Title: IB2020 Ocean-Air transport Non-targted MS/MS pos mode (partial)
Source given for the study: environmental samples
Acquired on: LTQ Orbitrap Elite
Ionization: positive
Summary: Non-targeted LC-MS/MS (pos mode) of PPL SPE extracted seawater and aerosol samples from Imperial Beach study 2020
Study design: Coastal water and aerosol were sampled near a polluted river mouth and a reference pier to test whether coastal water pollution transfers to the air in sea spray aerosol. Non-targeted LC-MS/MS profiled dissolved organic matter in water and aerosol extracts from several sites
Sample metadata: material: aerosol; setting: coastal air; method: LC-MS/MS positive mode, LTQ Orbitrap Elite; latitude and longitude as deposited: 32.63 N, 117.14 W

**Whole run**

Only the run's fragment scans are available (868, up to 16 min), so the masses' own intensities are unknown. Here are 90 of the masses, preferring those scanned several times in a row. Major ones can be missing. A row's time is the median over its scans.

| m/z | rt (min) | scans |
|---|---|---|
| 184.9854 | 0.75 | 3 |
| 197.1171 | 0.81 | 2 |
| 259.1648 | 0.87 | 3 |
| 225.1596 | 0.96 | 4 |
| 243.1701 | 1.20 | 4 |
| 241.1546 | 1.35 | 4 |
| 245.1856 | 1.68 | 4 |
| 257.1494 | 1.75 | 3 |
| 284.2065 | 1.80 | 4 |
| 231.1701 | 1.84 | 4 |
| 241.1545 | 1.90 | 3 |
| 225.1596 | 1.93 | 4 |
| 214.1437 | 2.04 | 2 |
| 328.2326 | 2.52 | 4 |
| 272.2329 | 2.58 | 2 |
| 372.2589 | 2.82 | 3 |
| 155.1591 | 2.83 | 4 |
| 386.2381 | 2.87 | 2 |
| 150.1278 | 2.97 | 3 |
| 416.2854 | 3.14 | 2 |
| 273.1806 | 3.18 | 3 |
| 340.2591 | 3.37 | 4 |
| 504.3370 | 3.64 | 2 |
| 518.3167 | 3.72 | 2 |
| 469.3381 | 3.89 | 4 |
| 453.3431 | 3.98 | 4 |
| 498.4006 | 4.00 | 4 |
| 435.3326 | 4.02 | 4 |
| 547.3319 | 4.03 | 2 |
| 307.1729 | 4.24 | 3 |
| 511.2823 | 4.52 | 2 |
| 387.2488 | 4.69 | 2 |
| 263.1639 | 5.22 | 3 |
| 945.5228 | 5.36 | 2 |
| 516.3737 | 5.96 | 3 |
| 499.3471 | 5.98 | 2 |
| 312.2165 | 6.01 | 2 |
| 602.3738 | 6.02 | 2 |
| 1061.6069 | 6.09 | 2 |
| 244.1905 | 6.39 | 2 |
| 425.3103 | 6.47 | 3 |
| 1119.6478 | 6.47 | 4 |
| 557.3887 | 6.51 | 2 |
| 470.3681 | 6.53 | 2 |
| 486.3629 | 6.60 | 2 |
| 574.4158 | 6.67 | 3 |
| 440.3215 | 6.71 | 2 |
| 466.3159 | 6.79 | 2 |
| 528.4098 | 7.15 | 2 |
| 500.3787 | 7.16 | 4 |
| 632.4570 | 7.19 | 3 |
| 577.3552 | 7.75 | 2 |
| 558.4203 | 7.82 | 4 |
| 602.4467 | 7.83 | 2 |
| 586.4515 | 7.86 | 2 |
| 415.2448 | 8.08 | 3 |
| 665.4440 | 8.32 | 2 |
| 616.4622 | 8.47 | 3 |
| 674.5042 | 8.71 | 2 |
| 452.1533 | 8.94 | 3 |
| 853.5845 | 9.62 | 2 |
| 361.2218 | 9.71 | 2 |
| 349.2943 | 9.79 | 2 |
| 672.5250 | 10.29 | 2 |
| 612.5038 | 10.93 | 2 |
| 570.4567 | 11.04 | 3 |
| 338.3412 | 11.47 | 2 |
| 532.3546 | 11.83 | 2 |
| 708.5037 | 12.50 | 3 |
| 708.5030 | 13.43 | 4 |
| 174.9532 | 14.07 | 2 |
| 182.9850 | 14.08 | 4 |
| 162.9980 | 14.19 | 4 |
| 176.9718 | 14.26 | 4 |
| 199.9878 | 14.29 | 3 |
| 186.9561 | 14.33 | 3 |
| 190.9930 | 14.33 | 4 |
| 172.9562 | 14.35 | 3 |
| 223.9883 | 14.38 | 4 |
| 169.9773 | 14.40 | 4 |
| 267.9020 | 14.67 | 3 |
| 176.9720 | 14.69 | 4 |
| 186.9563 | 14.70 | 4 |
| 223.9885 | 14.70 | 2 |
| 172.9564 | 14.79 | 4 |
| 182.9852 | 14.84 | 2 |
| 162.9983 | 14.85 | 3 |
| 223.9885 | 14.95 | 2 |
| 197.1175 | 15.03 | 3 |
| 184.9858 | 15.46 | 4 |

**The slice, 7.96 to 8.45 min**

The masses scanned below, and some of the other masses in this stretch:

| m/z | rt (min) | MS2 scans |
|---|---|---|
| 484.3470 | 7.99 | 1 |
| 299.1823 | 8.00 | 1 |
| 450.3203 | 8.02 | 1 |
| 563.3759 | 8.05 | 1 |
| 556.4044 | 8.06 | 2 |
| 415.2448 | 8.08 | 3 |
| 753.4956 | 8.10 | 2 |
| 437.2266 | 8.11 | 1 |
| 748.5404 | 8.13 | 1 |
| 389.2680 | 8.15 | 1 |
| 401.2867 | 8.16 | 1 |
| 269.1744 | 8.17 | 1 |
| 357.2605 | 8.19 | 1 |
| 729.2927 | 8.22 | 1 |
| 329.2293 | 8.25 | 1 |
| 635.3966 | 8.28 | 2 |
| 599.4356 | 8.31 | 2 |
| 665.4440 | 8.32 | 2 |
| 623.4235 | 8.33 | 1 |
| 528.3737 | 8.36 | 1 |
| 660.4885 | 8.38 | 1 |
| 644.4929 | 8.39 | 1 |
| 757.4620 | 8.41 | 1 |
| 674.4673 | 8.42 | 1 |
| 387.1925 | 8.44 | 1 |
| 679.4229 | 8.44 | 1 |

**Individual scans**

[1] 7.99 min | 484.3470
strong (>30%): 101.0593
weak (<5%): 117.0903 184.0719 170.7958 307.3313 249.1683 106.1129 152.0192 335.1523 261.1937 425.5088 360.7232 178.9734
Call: C23H50NO9+; most likely C23H46O9 as [M+NH4]+. No structure assigned. This scan alone may not settle the call.
Annotated peaks:
- 101.0593 = C5H9O2+
Ranked candidates for C23H46O9 [M+NH4]+:
- CC(=O)OC(C)COC(C)COC(C)COC(C)COC(C)COC(C)COC(C)CO (in silico): 0.09
- CC(=O)OCC(C)OCC(C)OCC(C)OCC(C)OCC(C)OCC(C)OCC(C)O (in silico): 0.08
- none of these: 0.83

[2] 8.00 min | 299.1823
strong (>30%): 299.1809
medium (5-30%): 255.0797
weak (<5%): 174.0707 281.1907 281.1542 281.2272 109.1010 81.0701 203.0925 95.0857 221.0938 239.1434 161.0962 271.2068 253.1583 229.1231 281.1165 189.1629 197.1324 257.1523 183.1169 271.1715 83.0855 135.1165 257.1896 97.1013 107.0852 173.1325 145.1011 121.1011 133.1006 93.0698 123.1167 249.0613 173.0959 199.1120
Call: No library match. Formula: undetermined. Small ions: 145.1011 C11H13+, 135.1165 C10H15+, 133.1006 C10H13+, 123.1167 C9H15+, 121.1011 C9H13+, 109.1010 C8H13+, 107.0852 C8H11+, 97.1013 C7H13+, 95.0857 C7H11+, 93.0698 C7H9+, 83.0855 C6H11+, 81.0701 C6H9+.

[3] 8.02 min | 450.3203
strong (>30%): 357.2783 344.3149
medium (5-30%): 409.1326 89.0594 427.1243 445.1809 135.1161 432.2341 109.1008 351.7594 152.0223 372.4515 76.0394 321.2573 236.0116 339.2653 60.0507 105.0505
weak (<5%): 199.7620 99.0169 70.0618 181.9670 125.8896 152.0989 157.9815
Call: Best ion formula, uncertain: C26H44NO5+.
Annotated peaks:
- 357.2783 = C24H37O2+
- 321.2573 = C24H33+
- 135.1161 = C10H15+
- 109.1008 = C8H13+
- 76.0394 = C2H6NO2+

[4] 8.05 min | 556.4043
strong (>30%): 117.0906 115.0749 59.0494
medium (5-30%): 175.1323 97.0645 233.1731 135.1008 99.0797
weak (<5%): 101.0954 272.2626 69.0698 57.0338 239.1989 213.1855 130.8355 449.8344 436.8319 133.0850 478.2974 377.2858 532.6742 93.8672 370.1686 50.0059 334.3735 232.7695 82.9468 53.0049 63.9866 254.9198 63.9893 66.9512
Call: C27H58NO10+; most likely C27H54O10 as [M+NH4]+. No structure assigned. Class: Organooxygen compounds.
Annotated peaks:
- 175.1323 = C9H19O3+
- 135.1008 = C6H15O3+
- 117.0906 = C6H13O2+
- 115.0749 = C6H11O2+
- 101.0954 = C6H13O+
- 99.0797 = C6H11O+
- 97.0645 = C6H9O+
- 59.0494 = C3H7O+
Ranked candidates for C27H54O10 [M+NH4]+:
- CC(O)COC(C)COC(C)COC(C)COC(C)COC(C)COC(C)COC(C)COCC1CO1 (in silico): 0.11
- CC(CO)OCC(C)OCC(C)OCC(C)OCC(C)OCC(C)OCC(C)OCC(C)OCC1CO1 (in silico): 0.03
- none of these: 0.86

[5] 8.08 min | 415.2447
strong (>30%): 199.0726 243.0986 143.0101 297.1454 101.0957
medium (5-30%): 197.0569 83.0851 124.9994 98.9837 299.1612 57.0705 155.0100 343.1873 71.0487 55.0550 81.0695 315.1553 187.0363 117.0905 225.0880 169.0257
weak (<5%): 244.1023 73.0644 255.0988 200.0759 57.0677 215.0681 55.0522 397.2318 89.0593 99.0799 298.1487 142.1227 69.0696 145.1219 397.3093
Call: C18H40O8P+; most likely C18H39O8P as [M+H]+. No structure assigned.
Annotated peaks:
- 343.1873 = C14H32O7P+
- 315.1553 = C12H28O7P+
- 299.1612 = C12H28O6P+
- 297.1454 = C12H26O6P+
- 255.0988 = C9H20O6P+
- 243.0986 = C8H20O6P+
- 225.0880 = C8H18O5P+
- 199.0726 = C6H16O5P+
- 197.0569 = C6H14O5P+
- 187.0363 = C4H12O6P+
- 169.0257 = C4H10O5P+
- 155.0100 = C3H8O5P+
- 143.0101 = C2H8O5P+
- 124.9994 = C2H6O4P+
- 117.0905 = C6H13O2+
- 101.0957 = C6H13O+
- 98.9837 = H4O4P+
- 83.0851 = C6H11+
- 81.0695 = C6H9+
- 73.0644 = C4H9O+
- 71.0487 = C4H7O+
- 57.0705 = C4H9+
- 55.0550 = C4H7+

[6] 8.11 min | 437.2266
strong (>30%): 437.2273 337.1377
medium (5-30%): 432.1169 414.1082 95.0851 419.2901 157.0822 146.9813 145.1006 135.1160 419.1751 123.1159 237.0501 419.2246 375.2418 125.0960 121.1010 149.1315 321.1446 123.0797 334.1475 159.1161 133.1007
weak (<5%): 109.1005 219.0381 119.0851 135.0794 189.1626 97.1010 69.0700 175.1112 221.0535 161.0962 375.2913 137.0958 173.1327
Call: Comes out with scan 5, and the two masses fit one molecule, C18H39O8P, as [M+H]+ there and [M+Na]+ here. Likely bis(2-butoxyethyl) 2-(3-hydroxybutoxy)ethyl phosphate, CCCCOCCOP(=O)(OCCOCCCC)OCCOCCC(C)O or a close isomer (C18H39O8P, [M+Na]+).
Annotated peaks:
- 437.2273 = C18H39NaO8P+ precursor
- 337.1377 = C12H27NaO7P+
- 237.0501 = C6H15NaO6P+
- 221.0535 = C6H15NaO5P+
- 219.0381 = C6H13NaO5P+
- 189.1626 = C14H21+
- 175.1112 = C12H15O+
- 173.1327 = C13H17+
- 161.0962 = C11H13O+
- 159.1161 = C12H15+
- 157.0822 = C6H14NaO3+
- 149.1315 = C11H17+
- 146.9813 = C2H5NaO4P+
- 145.1006 = C11H13+
- 137.0958 = C9H13O+
- 135.1160 = C10H15+
- 135.0794 = C9H11O+
- 133.1007 = C10H13+
- 125.0960 = C8H13O+
- 123.1159 = C9H15+
- 123.0797 = C8H11O+
- 121.1010 = C9H13+
- 119.0851 = C9H11+
- 109.1005 = C8H13+
- 97.1010 = C7H13+
- 95.0851 = C7H11+
- 69.0700 = C5H9+
Ranked candidates for C18H39O8P [M+Na]+:
- bis(2-butoxyethyl) 2-(3-hydroxybutoxy)ethyl phosphate, CCCCOCCOP(=O)(OCCOCCCC)OCCOCCC(C)O: 0.43
- bis(2-butoxyethyl) 2-(4-hydroxybutoxy)ethyl phosphate, CCCCOCCOP(=O)(OCCOCCCC)OCCOCCCCO: 0.04
- none of these: 0.53

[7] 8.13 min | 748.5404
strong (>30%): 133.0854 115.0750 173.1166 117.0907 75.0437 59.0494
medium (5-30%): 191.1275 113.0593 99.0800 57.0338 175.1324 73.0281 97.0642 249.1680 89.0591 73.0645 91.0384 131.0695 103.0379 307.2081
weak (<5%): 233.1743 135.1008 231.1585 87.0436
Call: C36H78NO14+; most likely C36H74O14 as [M+NH4]+. No structure assigned.
Annotated peaks:
- 249.1680 = C12H25O5+
- 233.1743 = C12H25O4+
- 231.1585 = C12H23O4+
- 191.1275 = C9H19O4+
- 175.1324 = C9H19O3+
- 173.1166 = C9H17O3+
- 135.1008 = C6H15O3+
- 133.0854 = C6H13O3+
- 131.0695 = C6H11O3+
- 117.0907 = C6H13O2+
- 115.0750 = C6H11O2+
- 113.0593 = C6H9O2+
- 103.0379 = C4H7O3+
- 99.0800 = C6H11O+
- 97.0642 = C6H9O+
- 91.0384 = C3H7O3+
- 89.0591 = C4H9O2+
- 87.0436 = C4H7O2+
- 75.0437 = C3H7O2+
- 73.0645 = C4H9O+
- 73.0281 = C3H5O2+
- 59.0494 = C3H7O+
- 57.0338 = C3H5O+

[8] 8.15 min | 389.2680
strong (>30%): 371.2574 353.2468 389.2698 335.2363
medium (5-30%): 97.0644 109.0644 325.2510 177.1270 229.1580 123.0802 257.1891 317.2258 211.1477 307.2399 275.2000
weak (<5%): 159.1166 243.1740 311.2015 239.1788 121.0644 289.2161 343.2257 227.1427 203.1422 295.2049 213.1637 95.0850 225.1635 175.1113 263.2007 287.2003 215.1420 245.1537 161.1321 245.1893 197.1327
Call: Tentatively 12beta-Hydroxy-3-oxochol-4-en-24-oic Acid, CC(CCC(=O)O)C1CCC2C3CCC4=CC(=O)CCC4(C)C3CC(O)C12C or a related isomer (C24H36O4, [M+H]+).
Annotated peaks:
- 389.2698 = C24H37O4+ precursor
- 371.2574 = C24H35O3+
- 353.2468 = C24H33O2+
- 335.2363 = C24H31O+
- 325.2510 = C23H33O+
- 317.2258 = C24H29+
- 289.2161 = C19H29O2+
- 275.2000 = C18H27O2+
- 257.1891 = C18H25O+
- 243.1740 = C17H23O+
- 239.1788 = C18H23+
- 229.1580 = C16H21O+
- 211.1477 = C16H19+
- 177.1270 = C12H17O+
- 159.1166 = C12H15+
- 123.0802 = C8H11O+
- 121.0644 = C8H9O+
- 109.0644 = C7H9O+
- 97.0644 = C6H9O+
Ranked candidates for C24H36O4 [M+H]+:
- 12beta-Hydroxy-3-oxochol-4-en-24-oic Acid, CC(CCC(=O)O)C1CCC2C3CCC4=CC(=O)CCC4(C)C3CC(O)C12C: 0.34
- 6beta-Hydroxy-3-oxochol-4-en-24-oic Acid, CC(CCC(=O)O)C1CCC2C3CC(O)C4=CC(=O)CCC4(C)C3CCC12C: 0.05
- none of these: 0.61

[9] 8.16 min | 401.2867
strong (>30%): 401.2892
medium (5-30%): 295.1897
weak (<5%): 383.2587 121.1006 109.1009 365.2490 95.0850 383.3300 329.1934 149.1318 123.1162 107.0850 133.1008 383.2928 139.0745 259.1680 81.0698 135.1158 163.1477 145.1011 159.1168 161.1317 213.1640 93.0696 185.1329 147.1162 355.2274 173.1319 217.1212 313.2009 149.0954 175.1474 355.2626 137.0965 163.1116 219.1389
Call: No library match. Formula: undetermined. Small ions: 173.1319 C13H17+, 163.1477 C12H19+, 161.1317 C12H17+, 159.1168 C12H15+, 149.1318 C11H17+, 149.0954 C10H13O+, 147.1162 C11H15+, 145.1011 C11H13+, 133.1008 C10H13+, 123.1162 C9H15+, 121.1006 C9H13+, 109.1009 C8H13+, 107.0850 C8H11+, 95.0850 C7H11+, 93.0696 C7H9+, 81.0698 C6H9+.

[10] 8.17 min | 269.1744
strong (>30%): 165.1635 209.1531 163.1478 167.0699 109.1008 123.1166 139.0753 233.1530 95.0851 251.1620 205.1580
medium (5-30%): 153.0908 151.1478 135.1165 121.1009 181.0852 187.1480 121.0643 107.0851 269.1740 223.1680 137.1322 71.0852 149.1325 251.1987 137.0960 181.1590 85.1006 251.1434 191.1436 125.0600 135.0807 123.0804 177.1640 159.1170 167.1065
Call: Ion formula C15H25O4+; adduct and structure open.
Annotated peaks:
- 269.1740 = C15H25O4+ precursor
- 233.1530 = C15H21O2+
- 223.1680 = C14H23O2+
- 209.1531 = C13H21O2+
- 205.1580 = C14H21O+
- 187.1480 = C14H19+
- 181.1590 = C12H21O+
- 181.0852 = C10H13O3+
- 177.1640 = C13H21+
- 167.1065 = C10H15O2+
- 167.0699 = C9H11O3+
- 165.1635 = C12H21+
- 163.1478 = C12H19+
- 159.1170 = C12H15+
- 153.0908 = C9H13O2+
- 151.1478 = C11H19+
- 149.1325 = C11H17+
- 139.0753 = C8H11O2+
- 137.1322 = C10H17+
- 137.0960 = C9H13O+
- 135.1165 = C10H15+
- 135.0807 = C9H11O+
- 125.0600 = C7H9O2+
- 123.1166 = C9H15+
- 123.0804 = C8H11O+
- 121.1009 = C9H13+
- 121.0643 = C8H9O+
- 109.1008 = C8H13+
- 107.0851 = C8H11+
- 95.0851 = C7H11+
- 85.1006 = C6H13+
- 71.0852 = C5H11+

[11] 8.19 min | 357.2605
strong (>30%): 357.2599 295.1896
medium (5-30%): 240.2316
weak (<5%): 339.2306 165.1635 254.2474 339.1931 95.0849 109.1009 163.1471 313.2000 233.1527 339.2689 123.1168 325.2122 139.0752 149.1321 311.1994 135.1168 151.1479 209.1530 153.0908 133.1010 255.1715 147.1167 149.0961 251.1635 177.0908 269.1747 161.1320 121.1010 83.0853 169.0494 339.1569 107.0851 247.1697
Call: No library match. Formula: undetermined. Small ions: 165.1635 C12H21+, 109.1009 C8H13+, 95.0849 C7H11+.

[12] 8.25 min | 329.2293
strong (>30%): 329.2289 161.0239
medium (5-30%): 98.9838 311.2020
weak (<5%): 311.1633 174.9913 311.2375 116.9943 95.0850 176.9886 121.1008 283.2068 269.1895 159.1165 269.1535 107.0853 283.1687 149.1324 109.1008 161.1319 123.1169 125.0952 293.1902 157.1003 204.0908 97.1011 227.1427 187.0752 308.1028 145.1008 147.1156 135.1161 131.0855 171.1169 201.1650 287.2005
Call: Ion formula C16H34NaO5+; adduct and structure open. This ion alone may not settle the call.

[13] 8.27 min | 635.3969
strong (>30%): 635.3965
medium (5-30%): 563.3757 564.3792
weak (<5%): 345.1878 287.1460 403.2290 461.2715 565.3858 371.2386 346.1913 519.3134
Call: C30H60NaO12+; most likely C30H60O12 as [M+Na]+. No structure assigned. This ion alone may not settle the call.
Annotated peaks:
- 635.3965 = C30H60NaO12+ precursor
- 563.3757 = C27H56NaO10+
- 461.2715 = C21H42NaO9+
- 403.2290 = C18H36NaO8+
- 345.1878 = C15H30NaO7+
- 287.1460 = C12H24NaO6+

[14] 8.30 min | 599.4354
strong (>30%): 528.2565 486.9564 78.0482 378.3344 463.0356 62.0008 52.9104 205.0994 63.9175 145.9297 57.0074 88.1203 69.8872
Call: Ion formula C30H63O11+; adduct and structure open. This scan alone may not settle the call.

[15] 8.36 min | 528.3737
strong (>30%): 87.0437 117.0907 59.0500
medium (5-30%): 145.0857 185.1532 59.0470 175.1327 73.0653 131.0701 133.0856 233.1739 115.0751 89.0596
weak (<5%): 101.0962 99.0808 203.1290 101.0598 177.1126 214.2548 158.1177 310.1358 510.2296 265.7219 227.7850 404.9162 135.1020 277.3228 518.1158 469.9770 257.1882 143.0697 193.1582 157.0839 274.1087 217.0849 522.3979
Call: C25H54NO10+; most likely C25H50O10 as [M+NH4]+. No structure assigned.
Annotated peaks:
- 233.1739 = C12H25O4+
- 185.1532 = C11H21O2+
- 175.1327 = C9H19O3+
- 145.0857 = C7H13O3+
- 133.0856 = C6H13O3+
- 131.0701 = C6H11O3+
- 117.0907 = C6H13O2+
- 115.0751 = C6H11O2+
- 89.0596 = C4H9O2+
- 87.0437 = C4H7O2+
- 73.0653 = C4H9O+

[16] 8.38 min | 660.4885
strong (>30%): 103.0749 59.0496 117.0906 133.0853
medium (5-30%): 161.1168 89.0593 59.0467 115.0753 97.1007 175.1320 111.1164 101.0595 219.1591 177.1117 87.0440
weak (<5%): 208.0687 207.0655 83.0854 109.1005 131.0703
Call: Tentatively CCCCCCCCOCCCCOCCOCCOCCOCCOCCOCCOCCOCCOCCOCCO or a related isomer (C32H66O12, [M+NH4]+). Class: Organooxygen compounds.
Annotated peaks:
- 219.1591 = C11H23O4+
- 207.0655 = C11H11O4+
- 177.1117 = C8H17O4+
- 175.1320 = C9H19O3+
- 161.1168 = C8H17O3+
- 133.0853 = C6H13O3+
- 117.0906 = C6H13O2+
- 115.0753 = C6H11O2+
- 111.1164 = C8H15+
- 103.0749 = C5H11O2+
- 101.0595 = C5H9O2+
- 97.1007 = C7H13+
- 89.0593 = C4H9O2+
- 87.0440 = C4H7O2+
- 83.0854 = C6H11+
- 59.0496 = C3H7O+

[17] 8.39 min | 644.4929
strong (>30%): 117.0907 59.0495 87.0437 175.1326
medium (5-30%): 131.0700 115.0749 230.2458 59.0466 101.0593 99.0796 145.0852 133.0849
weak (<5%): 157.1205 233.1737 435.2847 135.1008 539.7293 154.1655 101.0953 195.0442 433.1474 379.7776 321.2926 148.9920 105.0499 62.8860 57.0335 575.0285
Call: Best ion formula, uncertain: C32H70NO11+.
Annotated peaks:
- 233.1737 = C12H25O4+
- 175.1326 = C9H19O3+
- 145.0852 = C7H13O3+
- 135.1008 = C6H15O3+
- 133.0849 = C6H13O3+
- 131.0700 = C6H11O3+
- 117.0907 = C6H13O2+
- 115.0749 = C6H11O2+
- 101.0953 = C6H13O+
- 101.0593 = C5H9O2+
- 99.0796 = C6H11O+
- 87.0437 = C4H7O2+
- 59.0495 = C3H7O+
Ranked candidates for C32H66O11 [M+NH4]+:
- CCOC(C)COC(C)COC(C)COC(C)COC(C)COC(C)COC(C)COC(C)COC(C)COC(C)CO: 0.21
- CCOCC(C)OCC(C)OCC(C)OCC(C)OCC(C)OCC(C)OCC(C)OCC(C)OCC(C)OCC(C)O (in silico): 0.05
- none of these: 0.74

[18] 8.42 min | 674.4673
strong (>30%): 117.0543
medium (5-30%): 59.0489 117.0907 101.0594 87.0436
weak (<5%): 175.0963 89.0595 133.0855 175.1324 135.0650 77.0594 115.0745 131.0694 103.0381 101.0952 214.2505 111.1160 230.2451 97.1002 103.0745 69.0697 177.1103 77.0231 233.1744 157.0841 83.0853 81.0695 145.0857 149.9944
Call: Best ion formula, uncertain: C32H68NO13+.
Annotated peaks:
- 175.0963 = C8H15O4+
- 133.0855 = C6H13O3+
- 117.0907 = C6H13O2+
- 117.0543 = C5H9O3+
- 101.0594 = C5H9O2+
- 89.0595 = C4H9O2+
- 87.0436 = C4H7O2+
- 59.0489 = C3H7O+

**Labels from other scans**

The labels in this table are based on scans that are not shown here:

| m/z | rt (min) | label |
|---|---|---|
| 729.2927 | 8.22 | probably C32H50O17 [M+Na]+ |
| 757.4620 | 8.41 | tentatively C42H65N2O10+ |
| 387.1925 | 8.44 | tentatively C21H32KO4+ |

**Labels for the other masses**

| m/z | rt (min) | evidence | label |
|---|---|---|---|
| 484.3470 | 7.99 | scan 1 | probably C23H46O9 [M+NH4]+ |
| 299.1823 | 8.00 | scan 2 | no label |
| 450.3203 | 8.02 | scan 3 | tentatively C26H44NO5+ |
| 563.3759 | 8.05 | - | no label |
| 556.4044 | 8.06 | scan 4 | probably C27H54O10 [M+NH4]+ |
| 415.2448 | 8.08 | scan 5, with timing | probably [M+H]+ of the molecule that gives 437.2266 (C18H39O8P), usually a lab contaminant |
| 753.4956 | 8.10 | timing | probably [M+Na]+ of the molecule that gives 748.5404 (C36H74O14) |
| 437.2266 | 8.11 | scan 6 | likely bis(2-butoxyethyl) 2-(3-hydroxybutoxy)ethyl phosphate or an isomer, C18H39O8P [M+Na]+, usually a lab contaminant |
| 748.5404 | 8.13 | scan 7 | probably C36H74O14 [M+NH4]+ |
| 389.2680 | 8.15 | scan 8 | tentatively 12beta-Hydroxy-3-oxochol-4-en-24-oic Acid or an isomer, C24H36O4 [M+H]+ |
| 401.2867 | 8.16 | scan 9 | no label |
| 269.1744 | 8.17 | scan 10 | C15H25O4+ |
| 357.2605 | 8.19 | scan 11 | no label |
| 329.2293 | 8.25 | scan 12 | probably C16H34NaO5+ |
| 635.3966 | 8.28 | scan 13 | probably C30H60O12 [M+Na]+ |
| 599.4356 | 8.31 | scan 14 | probably C30H63O11+ |
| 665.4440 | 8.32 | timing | probably [M+Na]+ of the molecule that gives 660.4885 (tentatively CCCCCCCCOCCCCOCCOCCOCCOCCOCCOCCOCCOCCOCCOCCO or an isomer), usually a lab contaminant |
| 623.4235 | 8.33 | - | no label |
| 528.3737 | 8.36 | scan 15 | probably C25H50O10 [M+NH4]+ |
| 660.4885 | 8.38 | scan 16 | tentatively CCCCCCCCOCCCCOCCOCCOCCOCCOCCOCCOCCOCCOCCOCCO or an isomer, C32H66O12 [M+NH4]+, usually a lab contaminant |
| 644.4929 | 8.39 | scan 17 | tentatively C32H70NO11+ |
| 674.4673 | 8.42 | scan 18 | tentatively C32H68NO13+ |
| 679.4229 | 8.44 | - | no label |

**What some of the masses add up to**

- At 8.11 min, 2 masses probably come from one molecule, likely bis(2-butoxyethyl) 2-(3-hydroxybutoxy)ethyl phosphate or an isomer (C18H39O8P), usually a lab contaminant: 437.2266 [M+Na]+ and 415.2448 [M+H]+.
- At 8.13 min, 2 masses probably come from one molecule, C36H74O14: 748.5404 [M+NH4]+ and 753.4956 [M+Na]+.
- At 8.38 min, 2 masses probably come from one molecule, tentatively CCCCCCCCOCCCCOCCOCCOCCOCCOCCOCCOCCOCCOCCOCCO or an isomer (C32H66O12), usually a lab contaminant: 660.4885 [M+NH4]+ and 665.4440 [M+Na]+.